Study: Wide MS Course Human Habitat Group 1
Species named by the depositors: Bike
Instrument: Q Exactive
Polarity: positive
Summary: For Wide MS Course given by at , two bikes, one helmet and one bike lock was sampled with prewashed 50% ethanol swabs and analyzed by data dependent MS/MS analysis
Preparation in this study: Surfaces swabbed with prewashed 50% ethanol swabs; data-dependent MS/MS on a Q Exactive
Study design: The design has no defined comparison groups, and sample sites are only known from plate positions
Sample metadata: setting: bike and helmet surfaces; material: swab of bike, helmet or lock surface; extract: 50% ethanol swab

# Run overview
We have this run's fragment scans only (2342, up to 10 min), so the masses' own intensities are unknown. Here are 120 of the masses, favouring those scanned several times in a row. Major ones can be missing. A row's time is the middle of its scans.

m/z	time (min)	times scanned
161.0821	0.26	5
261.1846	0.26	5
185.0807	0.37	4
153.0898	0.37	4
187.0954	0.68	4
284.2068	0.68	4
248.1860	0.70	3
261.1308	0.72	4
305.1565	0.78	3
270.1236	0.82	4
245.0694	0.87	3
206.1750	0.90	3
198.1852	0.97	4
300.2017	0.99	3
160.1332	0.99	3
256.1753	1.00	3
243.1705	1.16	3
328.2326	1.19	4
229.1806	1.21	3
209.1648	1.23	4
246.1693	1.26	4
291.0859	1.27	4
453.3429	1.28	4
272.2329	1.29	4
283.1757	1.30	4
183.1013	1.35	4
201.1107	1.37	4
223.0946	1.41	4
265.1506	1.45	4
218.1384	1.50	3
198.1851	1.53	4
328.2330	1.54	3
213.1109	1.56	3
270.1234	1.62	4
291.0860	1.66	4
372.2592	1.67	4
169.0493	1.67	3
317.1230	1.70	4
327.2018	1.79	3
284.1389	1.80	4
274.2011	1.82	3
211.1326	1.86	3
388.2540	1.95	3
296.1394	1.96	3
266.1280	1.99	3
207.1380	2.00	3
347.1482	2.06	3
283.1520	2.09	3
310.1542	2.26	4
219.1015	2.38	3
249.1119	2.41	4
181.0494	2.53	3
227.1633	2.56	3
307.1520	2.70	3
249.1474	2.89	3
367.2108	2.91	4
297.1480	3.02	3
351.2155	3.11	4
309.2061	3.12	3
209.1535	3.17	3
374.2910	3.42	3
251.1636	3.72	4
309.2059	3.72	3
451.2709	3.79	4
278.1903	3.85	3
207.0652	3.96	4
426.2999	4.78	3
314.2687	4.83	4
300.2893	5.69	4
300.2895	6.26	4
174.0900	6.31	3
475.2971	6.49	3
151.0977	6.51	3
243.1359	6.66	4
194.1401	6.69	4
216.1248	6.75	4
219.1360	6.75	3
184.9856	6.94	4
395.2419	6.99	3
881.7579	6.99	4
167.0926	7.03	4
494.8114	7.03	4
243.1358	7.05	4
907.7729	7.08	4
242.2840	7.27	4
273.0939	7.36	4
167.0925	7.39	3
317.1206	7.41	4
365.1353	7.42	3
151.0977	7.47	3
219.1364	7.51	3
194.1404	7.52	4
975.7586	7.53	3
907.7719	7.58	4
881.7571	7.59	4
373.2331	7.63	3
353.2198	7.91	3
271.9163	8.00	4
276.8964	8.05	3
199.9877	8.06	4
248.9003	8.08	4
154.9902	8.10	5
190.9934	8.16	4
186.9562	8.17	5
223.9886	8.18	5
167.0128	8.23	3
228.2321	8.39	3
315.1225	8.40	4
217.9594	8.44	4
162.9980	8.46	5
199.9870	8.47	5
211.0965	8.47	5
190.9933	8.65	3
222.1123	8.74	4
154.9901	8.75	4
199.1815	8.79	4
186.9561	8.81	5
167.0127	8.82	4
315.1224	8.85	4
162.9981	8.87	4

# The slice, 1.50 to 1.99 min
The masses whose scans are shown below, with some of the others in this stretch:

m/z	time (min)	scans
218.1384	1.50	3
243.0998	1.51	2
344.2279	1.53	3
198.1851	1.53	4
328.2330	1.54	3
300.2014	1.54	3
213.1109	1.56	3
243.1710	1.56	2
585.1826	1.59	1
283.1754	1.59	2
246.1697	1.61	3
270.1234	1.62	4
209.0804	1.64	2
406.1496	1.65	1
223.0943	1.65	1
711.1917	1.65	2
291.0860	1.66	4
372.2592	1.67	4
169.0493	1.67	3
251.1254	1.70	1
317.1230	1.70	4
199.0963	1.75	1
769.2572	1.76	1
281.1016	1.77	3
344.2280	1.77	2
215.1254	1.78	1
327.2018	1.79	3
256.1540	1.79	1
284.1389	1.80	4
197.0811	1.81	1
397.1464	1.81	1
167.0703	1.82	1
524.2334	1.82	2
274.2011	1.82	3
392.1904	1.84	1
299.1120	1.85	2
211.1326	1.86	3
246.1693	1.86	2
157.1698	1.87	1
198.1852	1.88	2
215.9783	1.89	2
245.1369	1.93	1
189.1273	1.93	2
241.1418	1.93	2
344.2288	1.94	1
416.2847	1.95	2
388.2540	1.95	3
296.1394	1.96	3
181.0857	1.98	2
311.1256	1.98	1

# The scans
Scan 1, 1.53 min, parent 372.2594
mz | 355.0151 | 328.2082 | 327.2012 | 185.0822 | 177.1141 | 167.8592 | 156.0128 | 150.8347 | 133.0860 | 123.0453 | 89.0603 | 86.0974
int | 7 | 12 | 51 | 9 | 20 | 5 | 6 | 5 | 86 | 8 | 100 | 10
Likely formula C16H34O8 ([M+NH4]+, ion C16H38NO8+). Likely class: Organooxygen compounds.
Fragment ions:
327.2012 C14H31O8+ (C2H7N lost)
177.1141 C11H15NO+•
133.0860 C6H13O3+
89.0603 C4H9O2+

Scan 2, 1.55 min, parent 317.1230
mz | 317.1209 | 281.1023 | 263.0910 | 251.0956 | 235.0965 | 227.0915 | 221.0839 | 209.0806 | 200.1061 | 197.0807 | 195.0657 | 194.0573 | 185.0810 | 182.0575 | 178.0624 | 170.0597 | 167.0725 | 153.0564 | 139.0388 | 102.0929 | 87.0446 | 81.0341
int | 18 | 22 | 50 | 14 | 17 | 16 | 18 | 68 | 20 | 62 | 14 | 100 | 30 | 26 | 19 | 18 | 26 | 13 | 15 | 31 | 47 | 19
Likely formula C14H20O8 ([M+H]+, ion C14H21O8+).
Fragment ions:
317.1209 C14H21O8+ (precursor)
281.1023 C14H17O6+ (2 H2O lost)
263.0910 C14H15O5+ (3 H2O lost)
235.0965 C13H15O4+
227.0915 C11H15O5+ (C3H6O3 lost)
209.0806 C11H13O4+ (C3H8O4 lost)
197.0807 C10H13O4+ (C4H8O4 lost)
195.0657 C10H11O4+ (C4H10O4 lost)
194.0573 C10H10O4+•
185.0810 C9H13O4+ (C5H8O4 lost)
182.0575 C9H10O4+•
178.0624 C10H10O3+•
139.0388 C7H7O3+ (C7H14O5 lost)
87.0446 C4H7O2+
81.0341 C5H5O+

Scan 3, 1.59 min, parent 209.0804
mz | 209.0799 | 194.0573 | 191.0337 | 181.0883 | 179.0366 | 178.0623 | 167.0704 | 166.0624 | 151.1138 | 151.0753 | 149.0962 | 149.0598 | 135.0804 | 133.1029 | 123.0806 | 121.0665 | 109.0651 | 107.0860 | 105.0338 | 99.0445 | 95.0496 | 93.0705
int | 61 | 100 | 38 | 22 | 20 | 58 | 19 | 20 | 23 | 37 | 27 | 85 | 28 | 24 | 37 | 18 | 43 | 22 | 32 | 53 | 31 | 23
Likely formula C11H12O4 ([M+H]+, ion C11H13O4+).
Fragment ions:
209.0799 C11H13O4+ (precursor)
194.0573 C10H10O4+•
178.0623 C10H10O3+•
167.0704 C9H11O3+ (C2H2O lost)
166.0624 C9H10O3+•
151.0753 C9H11O2+ (C2H2O2 lost)
149.0598 C9H9O2+ (C2H4O2 lost)
135.0804 C9H11O+ (C2H2O3 lost)
123.0806 C8H11O+ (C3H2O3 lost)
109.0651 C7H9O+ (C4H4O3 lost)
107.0860 C8H11+ (C3H2O4 lost)
105.0338 C7H5O+ (C4H8O3 lost)
99.0445 C5H7O2+ (C6H6O2 lost)
95.0496 C6H7O+ (C5H6O3 lost)
93.0705 C7H9+ (C4H4O4 lost)
Chance of each structure for C11H12O4 [M+H]+:
0.21 4,6,7-trimethoxy-1-benzofuran, COc1cc(OC)c2ccoc2c1OC
0.04 4,5,7-trimethoxy-2-benzofuran, COc1cc(OC)c2cocc2c1OC
0.04 4,5,6-trimethoxy-1-benzofuran, COc1cc2occc2c(OC)c1OC
0.71 none of these

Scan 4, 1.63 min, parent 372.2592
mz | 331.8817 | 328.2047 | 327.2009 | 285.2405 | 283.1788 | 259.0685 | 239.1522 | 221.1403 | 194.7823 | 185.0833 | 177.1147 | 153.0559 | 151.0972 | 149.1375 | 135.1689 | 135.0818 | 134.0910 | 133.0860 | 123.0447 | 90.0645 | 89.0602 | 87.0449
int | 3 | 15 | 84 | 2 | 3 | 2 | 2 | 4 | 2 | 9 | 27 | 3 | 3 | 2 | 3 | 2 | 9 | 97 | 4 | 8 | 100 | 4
Tentative composition C16H38NO8+. Likely class: Organooxygen compounds.
Fragment ions:
327.2009 C14H31O8+ (C2H7N lost)
177.1147 C11H15NO+•
133.0860 C6H13O3+
123.0447 C7H7O2+
89.0602 C4H9O2+
87.0449 C4H7O2+

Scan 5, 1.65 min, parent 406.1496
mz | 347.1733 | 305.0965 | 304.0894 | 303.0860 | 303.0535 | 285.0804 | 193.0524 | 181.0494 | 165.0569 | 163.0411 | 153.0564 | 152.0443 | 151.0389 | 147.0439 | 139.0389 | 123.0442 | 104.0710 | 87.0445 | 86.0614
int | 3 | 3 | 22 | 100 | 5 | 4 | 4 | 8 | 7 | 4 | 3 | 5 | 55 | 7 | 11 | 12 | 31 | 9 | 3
Likely formula C20H23NO8 ([M+H]+, ion C20H24NO8+). Likely class: Flavonoids.
Fragment ions:
303.0860 C16H15O6+ (C4H9NO2 lost)
181.0494 C9H9O4+
151.0389 C8H7O3+
147.0439 C9H7O2+
139.0389 C7H7O3+
123.0442 C7H7O2+
104.0710 C4H10NO2+
87.0445 C4H7O2+
Chance of each structure for C20H23NO8 [M+H]+:
0.20 O=C(O)CCCNCc1c(O)cc(O)c2c1OC(c1ccc(O)c(O)c1)C(O)C2 (in silico)
0.80 none of these

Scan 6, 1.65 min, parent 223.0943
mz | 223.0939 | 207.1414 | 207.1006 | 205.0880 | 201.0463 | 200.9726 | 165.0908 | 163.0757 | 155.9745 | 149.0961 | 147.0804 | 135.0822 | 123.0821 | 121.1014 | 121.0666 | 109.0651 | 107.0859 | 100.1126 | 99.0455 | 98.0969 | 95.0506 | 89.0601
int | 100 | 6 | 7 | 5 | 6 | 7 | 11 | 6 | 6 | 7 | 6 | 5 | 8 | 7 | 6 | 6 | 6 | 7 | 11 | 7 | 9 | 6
Ion formula C10H16NaO4+; adduct and structure open. This scan alone may not settle the call.

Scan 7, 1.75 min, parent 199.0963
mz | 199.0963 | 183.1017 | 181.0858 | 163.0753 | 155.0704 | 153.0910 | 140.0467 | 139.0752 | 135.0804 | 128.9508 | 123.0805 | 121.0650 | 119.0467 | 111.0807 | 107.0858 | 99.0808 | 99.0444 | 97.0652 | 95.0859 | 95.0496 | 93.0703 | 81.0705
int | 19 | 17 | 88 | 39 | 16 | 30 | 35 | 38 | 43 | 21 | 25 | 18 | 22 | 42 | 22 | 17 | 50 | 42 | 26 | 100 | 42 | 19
Ion formula C10H15O4+; adduct and structure open.
Fragment ions:
199.0963 C10H15O4+ (precursor)
181.0858 C10H13O3+ (H2O lost)
163.0753 C10H11O2+ (2 H2O lost)
155.0704 C8H11O3+ (C2H4O lost)
153.0910 C9H13O2+ (CH2O2 lost)
140.0467 C7H8O3+•
139.0752 C8H11O2+ (C2H4O2 lost)
135.0804 C9H11O+ (CH2O2 + H2O lost)
123.0805 C8H11O+ (C2H4O3 lost)
121.0650 C8H9O+ (C2H6O3 lost)
111.0807 C7H11O+ (C3H4O3 lost)
107.0858 C8H11+ (C2H4O4 lost)
99.0808 C6H11O+ (C4H4O3 lost)
99.0444 C5H7O2+ (C5H8O2 lost)
97.0652 C6H9O+ (C4H6O3 lost)
95.0859 C7H11+ (C3H4O4 lost)
95.0496 C6H7O+ (C4H8O3 lost)
93.0703 C7H9+ (C3H6O4 lost)
81.0705 C6H9+ (C4H6O4 lost)

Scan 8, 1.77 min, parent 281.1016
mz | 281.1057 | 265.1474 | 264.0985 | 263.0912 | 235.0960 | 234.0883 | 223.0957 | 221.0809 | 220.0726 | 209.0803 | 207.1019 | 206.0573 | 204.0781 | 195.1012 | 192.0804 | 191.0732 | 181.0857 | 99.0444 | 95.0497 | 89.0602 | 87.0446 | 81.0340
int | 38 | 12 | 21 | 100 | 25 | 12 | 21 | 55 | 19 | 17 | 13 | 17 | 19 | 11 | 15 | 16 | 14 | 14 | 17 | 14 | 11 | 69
This mass peaks at the same time as that of scan 2, and together they fit one molecule, C14H20O8, as [M+H]+ there and [M+H-2H2O]+ here. So this ion is probably C14H17O6+.
Fragment ions:
264.0985 C14H16O5+•
263.0912 C14H15O5+ (H2O lost)
235.0960 C13H15O4+ (CH2O2 lost)
234.0883 C13H14O4+•
223.0957 C12H15O4+ (C2H2O2 lost)
221.0809 C12H13O4+ (C2H4O2 lost)
220.0726 C12H12O4+•
209.0803 C11H13O4+ (C3H4O2 lost)
207.1019 C12H15O3+ (C2H2O3 lost)
206.0573 C11H10O4+•
204.0781 C12H12O3+•
195.1012 C11H15O3+ (C3H2O3 lost)
181.0857 C10H13O3+ (C4H4O3 lost)
99.0444 C5H7O2+ (C9H10O4 lost)
95.0497 C6H7O+ (C8H10O5 lost)
89.0602 C4H9O2+ (C10H8O4 lost)
87.0446 C4H7O2+ (C10H10O4 lost)
81.0340 C5H5O+

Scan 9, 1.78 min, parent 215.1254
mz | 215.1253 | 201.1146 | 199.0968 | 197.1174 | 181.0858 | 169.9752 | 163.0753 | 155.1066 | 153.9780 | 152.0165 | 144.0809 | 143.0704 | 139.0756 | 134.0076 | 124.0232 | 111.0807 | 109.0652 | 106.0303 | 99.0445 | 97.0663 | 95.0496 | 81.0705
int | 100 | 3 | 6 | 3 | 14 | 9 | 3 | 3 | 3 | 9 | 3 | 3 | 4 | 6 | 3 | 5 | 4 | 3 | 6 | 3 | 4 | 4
Tentative composition C9H20NaO4+. Another ion of the same compound would help confirm this.

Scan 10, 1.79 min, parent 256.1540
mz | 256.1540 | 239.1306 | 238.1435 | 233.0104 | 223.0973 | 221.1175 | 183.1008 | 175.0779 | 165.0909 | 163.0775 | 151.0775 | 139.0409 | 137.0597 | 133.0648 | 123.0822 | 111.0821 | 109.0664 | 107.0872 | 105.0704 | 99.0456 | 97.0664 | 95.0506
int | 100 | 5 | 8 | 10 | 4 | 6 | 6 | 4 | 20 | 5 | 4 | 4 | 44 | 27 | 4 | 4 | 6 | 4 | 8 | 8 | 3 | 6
Ion formula C13H22NO4+; adduct and structure open.
Fragment ions:
256.1540 C13H22NO4+ (precursor)
238.1435 C13H20NO3+ (H2O lost)
221.1175 C13H17O3+ (H2O + NH3 lost)
183.1008 C10H15O3+ (C3H7NO lost)
165.0909 C10H13O2+ (C3H9NO2 lost)
137.0597 C8H9O2+ (C5H13NO2 lost)
133.0648 C9H9O+
105.0704 C8H9+ (C5H13NO4 lost)

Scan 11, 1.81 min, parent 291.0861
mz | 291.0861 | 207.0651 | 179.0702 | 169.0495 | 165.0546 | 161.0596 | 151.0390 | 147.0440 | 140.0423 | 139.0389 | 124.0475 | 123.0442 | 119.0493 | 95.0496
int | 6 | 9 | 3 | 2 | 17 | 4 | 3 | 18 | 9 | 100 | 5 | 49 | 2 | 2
epicatechin, C15H14O6, [M+H]+, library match (level 2). SMILES Oc1ccc(C2Oc3cc(O)cc(O)c3CC2O)cc1O Ambiguous: 3`,4,4`,5,7-Pentahydroxyflavan (Oc1cc(O)c2c(c1)OC(c1ccc(O)c(O)c1)CC2O) fits too.
Fragment ions:
291.0861 C15H15O6+ (precursor)
207.0651 C11H11O4+ (C4H4O2 lost)
179.0702 C10H11O3+ (C5H4O3 lost)
169.0495 C8H9O4+ (C7H6O2 lost)
165.0546 C9H9O3+ (C6H6O3 lost)
161.0596 C10H9O2+ (C5H6O4 lost)
151.0390 C8H7O3+ (C7H8O3 lost)
147.0440 C9H7O2+ (C6H8O4 lost)
139.0389 C7H7O3+ (C8H8O3 lost)
123.0442 C7H7O2+ (C8H8O4 lost)
119.0493 C8H7O+ (C7H8O5 lost)
95.0496 C6H7O+ (C9H8O5 lost)

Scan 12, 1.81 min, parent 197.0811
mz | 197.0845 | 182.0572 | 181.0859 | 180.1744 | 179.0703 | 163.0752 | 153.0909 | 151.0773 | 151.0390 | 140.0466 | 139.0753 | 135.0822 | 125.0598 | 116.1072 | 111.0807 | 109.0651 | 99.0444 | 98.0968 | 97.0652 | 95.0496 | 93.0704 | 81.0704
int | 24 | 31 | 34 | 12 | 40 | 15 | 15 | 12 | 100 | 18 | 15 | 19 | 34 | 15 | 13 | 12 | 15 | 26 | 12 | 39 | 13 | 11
Ion formula C10H13O4+; adduct and structure open.
Fragment ions:
182.0572 C9H10O4+•
179.0703 C10H11O3+ (H2O lost)
153.0909 C9H13O2+ (CO2 lost)
151.0390 C8H7O3+ (C2H6O lost)
140.0466 C7H8O3+•
139.0753 C8H11O2+ (C2H2O2 lost)
125.0598 C7H9O2+ (C3H4O2 lost)
111.0807 C7H11O+ (C3H2O3 lost)
109.0651 C7H9O+ (C3H4O3 lost)
99.0444 C5H7O2+ (C5H6O2 lost)
97.0652 C6H9O+ (C4H4O3 lost)
95.0496 C6H7O+ (C4H6O3 lost)
93.0704 C7H9+ (C3H4O4 lost)
81.0704 C6H9+ (C4H4O4 lost)

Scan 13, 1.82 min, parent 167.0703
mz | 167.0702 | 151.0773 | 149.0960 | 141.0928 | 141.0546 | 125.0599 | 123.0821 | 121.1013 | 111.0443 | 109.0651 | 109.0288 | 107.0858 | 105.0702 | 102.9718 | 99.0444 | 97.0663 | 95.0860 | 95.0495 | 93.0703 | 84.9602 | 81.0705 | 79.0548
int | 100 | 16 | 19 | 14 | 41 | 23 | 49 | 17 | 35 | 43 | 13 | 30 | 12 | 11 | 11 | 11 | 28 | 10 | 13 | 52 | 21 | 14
Ion formula C9H11O3+; adduct and structure open.
Fragment ions:
167.0702 C9H11O3+ (precursor)
141.0546 C7H9O3+ (C2H2 lost)
125.0599 C7H9O2+ (C2H2O lost)
111.0443 C6H7O2+ (C3H4O lost)
109.0651 C7H9O+ (C2H2O2 lost)
109.0288 C6H5O2+ (C3H6O lost)
105.0702 C8H9+ (CH2O3 lost)
99.0444 C5H7O2+ (C4H4O lost)
95.0860 C7H11+ (C2O3 lost)
95.0495 C6H7O+ (C3H4O2 lost)
93.0703 C7H9+ (C2H2O3 lost)
81.0705 C6H9+ (C3H2O3 lost)
79.0548 C6H7+ (C3H4O3 lost)

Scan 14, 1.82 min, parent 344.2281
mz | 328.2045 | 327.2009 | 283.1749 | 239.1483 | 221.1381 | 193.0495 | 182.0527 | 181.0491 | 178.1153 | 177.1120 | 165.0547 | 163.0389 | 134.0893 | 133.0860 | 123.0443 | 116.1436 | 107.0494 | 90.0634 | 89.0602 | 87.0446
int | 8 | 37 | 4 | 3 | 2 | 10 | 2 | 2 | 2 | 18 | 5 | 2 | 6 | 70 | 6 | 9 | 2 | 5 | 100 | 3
[M+NH4]+ of C14H30O8: heptaethylene glycol, OCCOCCOCCOCCOCCOCCOCCO. Likely class: Organooxygen compounds.
Fragment ions:
327.2009 C14H31O8+ (NH3 lost)
177.1120 C8H17O4+
165.0547 C9H9O3+
133.0860 C6H13O3+
123.0443 C7H7O2+
89.0602 C4H9O2+
Chance of each structure for C14H30O8 [M+NH4]+:
0.94 heptaethylene glycol, OCCOCCOCCOCCOCCOCCOCCO
0.06 none of these

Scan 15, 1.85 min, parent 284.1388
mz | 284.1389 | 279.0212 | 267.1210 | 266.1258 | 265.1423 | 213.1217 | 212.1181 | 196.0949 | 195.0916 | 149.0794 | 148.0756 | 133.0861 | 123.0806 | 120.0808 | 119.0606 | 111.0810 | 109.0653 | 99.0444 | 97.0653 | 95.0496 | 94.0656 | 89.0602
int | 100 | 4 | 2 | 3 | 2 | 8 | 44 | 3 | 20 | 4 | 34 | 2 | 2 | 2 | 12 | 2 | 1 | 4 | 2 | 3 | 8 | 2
Tentative composition C16H18N3O2+.
Fragment ions:
284.1389 C16H18N3O2+ (precursor)
212.1181 C13H14N3+ (C3H4O2 lost)
195.0916 C13H11N2+ (C3H7NO2 lost)
148.0756 C9H10NO+ (C7H8N2O lost)
123.0806 C8H11O+ (C8H7N3O lost)
119.0606 C7H7N2+ (C9H11NO2 lost)
99.0444 C5H7O2+ (C11H11N3 lost)
95.0496 C6H7O+ (C10H11N3O lost)
94.0656 C6H8N+ (C10H10N2O2 lost)

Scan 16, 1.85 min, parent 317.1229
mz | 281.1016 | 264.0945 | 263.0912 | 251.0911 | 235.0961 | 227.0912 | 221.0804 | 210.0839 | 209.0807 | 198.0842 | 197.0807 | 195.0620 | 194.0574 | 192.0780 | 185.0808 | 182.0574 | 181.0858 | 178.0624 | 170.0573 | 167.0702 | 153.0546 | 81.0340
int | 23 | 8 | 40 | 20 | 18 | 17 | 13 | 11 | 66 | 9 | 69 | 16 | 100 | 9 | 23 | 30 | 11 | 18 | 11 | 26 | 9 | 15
Likely formula C14H20O8 ([M+H]+, ion C14H21O8+).
Fragment ions:
281.1016 C14H17O6+ (2 H2O lost)
263.0912 C14H15O5+ (3 H2O lost)
251.0911 C13H15O5+
235.0961 C13H15O4+
227.0912 C11H15O5+ (C3H6O3 lost)
221.0804 C12H13O4+
209.0807 C11H13O4+ (C3H8O4 lost)
197.0807 C10H13O4+ (C4H8O4 lost)
194.0574 C10H10O4+•
185.0808 C9H13O4+ (C5H8O4 lost)
182.0574 C9H10O4+•
181.0858 C10H13O3+ (C4H8O5 lost)
178.0624 C10H10O3+•
170.0573 C8H10O4+•
167.0702 C9H11O3+ (C5H10O5 lost)
153.0546 C8H9O3+ (C6H12O5 lost)
81.0340 C5H5O+

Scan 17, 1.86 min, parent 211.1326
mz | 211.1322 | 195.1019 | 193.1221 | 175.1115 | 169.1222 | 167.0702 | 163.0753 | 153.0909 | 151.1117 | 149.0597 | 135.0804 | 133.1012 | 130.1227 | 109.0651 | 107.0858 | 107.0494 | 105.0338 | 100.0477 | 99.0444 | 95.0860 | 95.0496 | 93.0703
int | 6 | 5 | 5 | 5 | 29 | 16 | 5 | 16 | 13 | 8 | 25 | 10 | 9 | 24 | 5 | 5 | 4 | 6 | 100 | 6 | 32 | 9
Ion formula C12H19O3+; adduct and structure open.
Fragment ions:
211.1322 C12H19O3+ (precursor)
195.1019 C11H15O3+ (CH4 lost)
193.1221 C12H17O2+ (H2O lost)
175.1115 C12H15O+ (2 H2O lost)
169.1222 C10H17O2+ (C2H2O lost)
167.0702 C9H11O3+ (C3H8 lost)
163.0753 C10H11O2+
153.0909 C9H13O2+ (C3H6O lost)
151.1117 C10H15O+ (C2H4O2 lost)
149.0597 C9H9O2+
135.0804 C9H11O+ (C3H8O2 lost)
133.1012 C10H13+ (C2H6O3 lost)
109.0651 C7H9O+ (C5H10O2 lost)
107.0858 C8H11+ (C4H8O3 lost)
107.0494 C7H7O+ (C5H12O2 lost)
105.0338 C7H5O+
99.0444 C5H7O2+ (C7H12O lost)
95.0860 C7H11+ (C5H8O3 lost)
95.0496 C6H7O+ (C6H12O2 lost)
93.0703 C7H9+ (C5H10O3 lost)

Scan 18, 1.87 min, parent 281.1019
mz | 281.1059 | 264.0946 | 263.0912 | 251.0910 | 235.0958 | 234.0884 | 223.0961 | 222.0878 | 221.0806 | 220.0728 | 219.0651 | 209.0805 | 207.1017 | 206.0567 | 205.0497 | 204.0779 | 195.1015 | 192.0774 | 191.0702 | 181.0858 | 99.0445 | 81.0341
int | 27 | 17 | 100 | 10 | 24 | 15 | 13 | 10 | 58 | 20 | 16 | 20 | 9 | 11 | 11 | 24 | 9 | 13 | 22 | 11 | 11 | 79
This mass peaks at the same time as that of scan 2, and together they fit one molecule, C14H20O8, as [M+H]+ there and [M+H-2H2O]+ here. The ion is then C14H17O6+.
Fragment ions:
263.0912 C14H15O5+ (H2O lost)
251.0910 C13H15O5+ (CH2O lost)
235.0958 C13H15O4+ (CH2O2 lost)
234.0884 C13H14O4+•
223.0961 C12H15O4+ (C2H2O2 lost)
221.0806 C12H13O4+ (C2H4O2 lost)
220.0728 C12H12O4+•
219.0651 C12H11O4+ (C2H6O2 lost)
209.0805 C11H13O4+ (C3H4O2 lost)
207.1017 C12H15O3+ (C2H2O3 lost)
206.0567 C11H10O4+•
205.0497 C11H9O4+ (C3H8O2 lost)
204.0779 C12H12O3+•
195.1015 C11H15O3+ (C3H2O3 lost)
192.0774 C11H12O3+•
191.0702 C11H11O3+ (C3H6O3 lost)
181.0858 C10H13O3+ (C4H4O3 lost)
99.0445 C5H7O2+ (C9H10O4 lost)
81.0341 C5H5O+

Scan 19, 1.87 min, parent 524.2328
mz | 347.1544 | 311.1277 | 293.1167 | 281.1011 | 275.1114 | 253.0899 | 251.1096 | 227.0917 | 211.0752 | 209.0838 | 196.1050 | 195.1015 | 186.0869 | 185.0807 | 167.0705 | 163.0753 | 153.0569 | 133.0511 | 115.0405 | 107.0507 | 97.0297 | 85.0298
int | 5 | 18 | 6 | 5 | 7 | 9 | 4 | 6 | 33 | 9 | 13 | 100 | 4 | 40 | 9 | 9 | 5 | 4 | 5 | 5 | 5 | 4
Likely formula C22H34O13 ([M+NH4]+, ion C22H38NO13+).
Fragment ions:
347.1544 C12H27O11+ (C10H11NO2 lost)
281.1011 C14H17O6+
227.0917 C11H15O5+
211.0752 C14H11O2+
195.1015 C11H15O3+
185.0807 C9H13O4+
167.0705 C9H11O3+
163.0753 C10H11O2+

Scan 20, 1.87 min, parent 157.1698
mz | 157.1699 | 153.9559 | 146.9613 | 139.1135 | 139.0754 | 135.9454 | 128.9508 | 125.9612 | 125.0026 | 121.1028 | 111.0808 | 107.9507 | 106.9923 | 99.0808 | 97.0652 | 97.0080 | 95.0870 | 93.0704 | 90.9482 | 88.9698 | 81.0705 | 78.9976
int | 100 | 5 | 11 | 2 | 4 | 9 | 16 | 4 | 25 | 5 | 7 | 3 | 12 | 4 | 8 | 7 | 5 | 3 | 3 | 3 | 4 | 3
Unknown.

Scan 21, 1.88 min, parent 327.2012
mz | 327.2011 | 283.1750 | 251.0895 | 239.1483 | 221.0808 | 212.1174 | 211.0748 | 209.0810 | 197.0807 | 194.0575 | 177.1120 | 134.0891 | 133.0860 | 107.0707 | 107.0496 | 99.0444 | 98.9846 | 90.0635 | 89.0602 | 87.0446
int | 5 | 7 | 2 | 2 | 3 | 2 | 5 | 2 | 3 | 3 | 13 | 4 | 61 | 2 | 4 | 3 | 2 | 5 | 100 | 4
Appears at about the same time as scan 14, and together they fit one molecule, C14H30O8, as [M+NH4]+ there and [M+H]+ here. So this ion is probably C14H31O8+.
Fragment ions:
327.2011 C14H31O8+ (precursor)
283.1750 C12H27O7+ (C2H4O lost)
177.1120 C8H17O4+ (C6H14O4 lost)
133.0860 C6H13O3+ (C8H18O5 lost)
107.0496 C7H7O+
89.0602 C4H9O2+

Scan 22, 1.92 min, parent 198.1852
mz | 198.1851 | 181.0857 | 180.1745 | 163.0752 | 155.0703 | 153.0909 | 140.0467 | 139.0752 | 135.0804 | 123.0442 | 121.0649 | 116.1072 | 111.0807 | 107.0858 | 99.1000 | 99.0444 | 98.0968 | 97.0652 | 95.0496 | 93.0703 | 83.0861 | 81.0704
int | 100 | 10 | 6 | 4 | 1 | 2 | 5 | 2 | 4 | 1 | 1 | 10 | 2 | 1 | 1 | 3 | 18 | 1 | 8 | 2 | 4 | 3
Likely formula C12H23NO ([M+H]+, ion C12H24NO+).
Fragment ions:
198.1851 C12H24NO+ (precursor)
180.1745 C12H22N+ (H2O lost)
116.1072 C6H14NO+ (C6H10 lost)
111.0807 C7H11O+ (C5H13N lost)
107.0858 C8H11+
98.0968 C6H12N+ (C6H12O lost)
97.0652 C6H9O+ (C6H15N lost)
95.0496 C6H7O+
93.0703 C7H9+
83.0861 C6H11+ (C6H13NO lost)
81.0704 C6H9+ (C6H15NO lost)

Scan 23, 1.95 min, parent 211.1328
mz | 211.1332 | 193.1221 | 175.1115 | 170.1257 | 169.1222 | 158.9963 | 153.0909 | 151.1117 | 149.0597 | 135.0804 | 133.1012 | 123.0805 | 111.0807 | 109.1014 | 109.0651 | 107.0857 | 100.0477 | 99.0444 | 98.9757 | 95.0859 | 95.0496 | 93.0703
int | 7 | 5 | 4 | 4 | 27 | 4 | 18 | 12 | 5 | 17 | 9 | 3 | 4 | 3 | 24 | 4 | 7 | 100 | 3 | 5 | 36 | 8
Ion formula C12H19O3+; adduct and structure open.
Fragment ions:
211.1332 C12H19O3+ (precursor)
193.1221 C12H17O2+ (H2O lost)
175.1115 C12H15O+ (2 H2O lost)
169.1222 C10H17O2+ (C2H2O lost)
153.0909 C9H13O2+ (C3H6O lost)
151.1117 C10H15O+ (C2H4O2 lost)
149.0597 C9H9O2+
135.0804 C9H11O+ (C3H8O2 lost)
133.1012 C10H13+ (C2H6O3 lost)
109.0651 C7H9O+ (C5H10O2 lost)
107.0857 C8H11+ (C4H8O3 lost)
99.0444 C5H7O2+ (C7H12O lost)
95.0859 C7H11+ (C5H8O3 lost)
95.0496 C6H7O+ (C6H12O2 lost)
93.0703 C7H9+ (C5H10O3 lost)

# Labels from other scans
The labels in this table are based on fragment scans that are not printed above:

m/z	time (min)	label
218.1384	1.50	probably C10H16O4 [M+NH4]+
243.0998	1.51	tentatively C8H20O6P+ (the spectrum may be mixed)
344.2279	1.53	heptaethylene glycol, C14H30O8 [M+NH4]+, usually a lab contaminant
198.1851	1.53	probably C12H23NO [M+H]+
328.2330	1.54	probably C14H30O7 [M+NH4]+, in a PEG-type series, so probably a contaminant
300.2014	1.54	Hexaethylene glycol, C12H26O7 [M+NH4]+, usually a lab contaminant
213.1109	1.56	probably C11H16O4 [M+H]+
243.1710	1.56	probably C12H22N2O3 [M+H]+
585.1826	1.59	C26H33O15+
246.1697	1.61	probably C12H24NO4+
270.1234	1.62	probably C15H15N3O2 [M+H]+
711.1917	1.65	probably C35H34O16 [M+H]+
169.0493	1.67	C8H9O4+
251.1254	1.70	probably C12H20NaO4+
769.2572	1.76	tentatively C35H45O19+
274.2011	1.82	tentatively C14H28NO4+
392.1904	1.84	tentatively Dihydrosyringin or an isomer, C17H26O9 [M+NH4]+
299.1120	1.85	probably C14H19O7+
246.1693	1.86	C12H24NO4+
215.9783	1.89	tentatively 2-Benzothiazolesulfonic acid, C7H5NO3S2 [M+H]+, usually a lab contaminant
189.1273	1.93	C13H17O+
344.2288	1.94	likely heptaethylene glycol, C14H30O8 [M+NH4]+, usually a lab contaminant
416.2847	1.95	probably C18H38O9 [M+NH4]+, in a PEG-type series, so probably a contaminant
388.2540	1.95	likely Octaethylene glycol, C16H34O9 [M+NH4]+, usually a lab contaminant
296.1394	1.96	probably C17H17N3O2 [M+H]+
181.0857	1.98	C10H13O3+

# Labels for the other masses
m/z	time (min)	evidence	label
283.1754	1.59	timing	probably [M+H]+ of the molecule that gives 300.2014 (Hexaethylene glycol), usually a lab contaminant
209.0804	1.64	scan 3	probably C11H12O4 [M+H]+
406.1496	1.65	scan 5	probably C20H23NO8 [M+H]+
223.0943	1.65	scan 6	probably C10H16NaO4+
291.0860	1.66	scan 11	putatively epicatechin or an isomer, C15H14O6 [M+H]+
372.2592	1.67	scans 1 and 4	probably C16H34O8 [M+NH4]+, in a PEG-type series, so probably a contaminant
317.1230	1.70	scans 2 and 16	probably C14H20O8 [M+H]+
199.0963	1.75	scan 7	C10H15O4+
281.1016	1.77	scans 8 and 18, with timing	probably [M+H-2H2O]+ of the molecule that gives 317.1230 (C14H20O8)
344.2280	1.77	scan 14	heptaethylene glycol, C14H30O8 [M+NH4]+, usually a lab contaminant
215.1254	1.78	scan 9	tentatively C9H20NaO4+
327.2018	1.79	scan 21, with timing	probably [M+H]+ of the molecule that gives 344.2280 (heptaethylene glycol), usually a lab contaminant
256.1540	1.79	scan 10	C13H22NO4+
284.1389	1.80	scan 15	tentatively C16H18N3O2+
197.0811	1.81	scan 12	C10H13O4+
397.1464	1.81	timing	probably [M+Na]+ of the molecule that gives 392.1904 (tentatively Dihydrosyringin or an isomer)
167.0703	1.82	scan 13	C9H11O3+
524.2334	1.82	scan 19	probably C22H34O13 [M+NH4]+
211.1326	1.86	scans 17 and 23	C12H19O3+
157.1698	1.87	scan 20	unknown
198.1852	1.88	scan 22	probably C12H23NO [M+H]+
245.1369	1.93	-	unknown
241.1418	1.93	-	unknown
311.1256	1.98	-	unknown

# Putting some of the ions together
- At 1.54 min, 2 masses probably come from one molecule, Hexaethylene glycol (C12H26O7), usually a lab contaminant: 300.2014 [M+NH4]+ and 283.1754 [M+H]+.
- At 1.70 min, 2 masses probably come from one molecule, C14H20O8: 317.1230 [M+H]+ and 281.1016 [M+H-2H2O]+.
- At 1.77 min, 2 masses probably come from one molecule, heptaethylene glycol (C14H30O8), usually a lab contaminant: 344.2280 [M+NH4]+ and 327.2018 [M+H]+.
- At 1.84 min, 2 masses probably come from one molecule, tentatively Dihydrosyringin or an isomer (C17H26O9): 392.1904 [M+NH4]+ and 397.1464 [M+Na]+.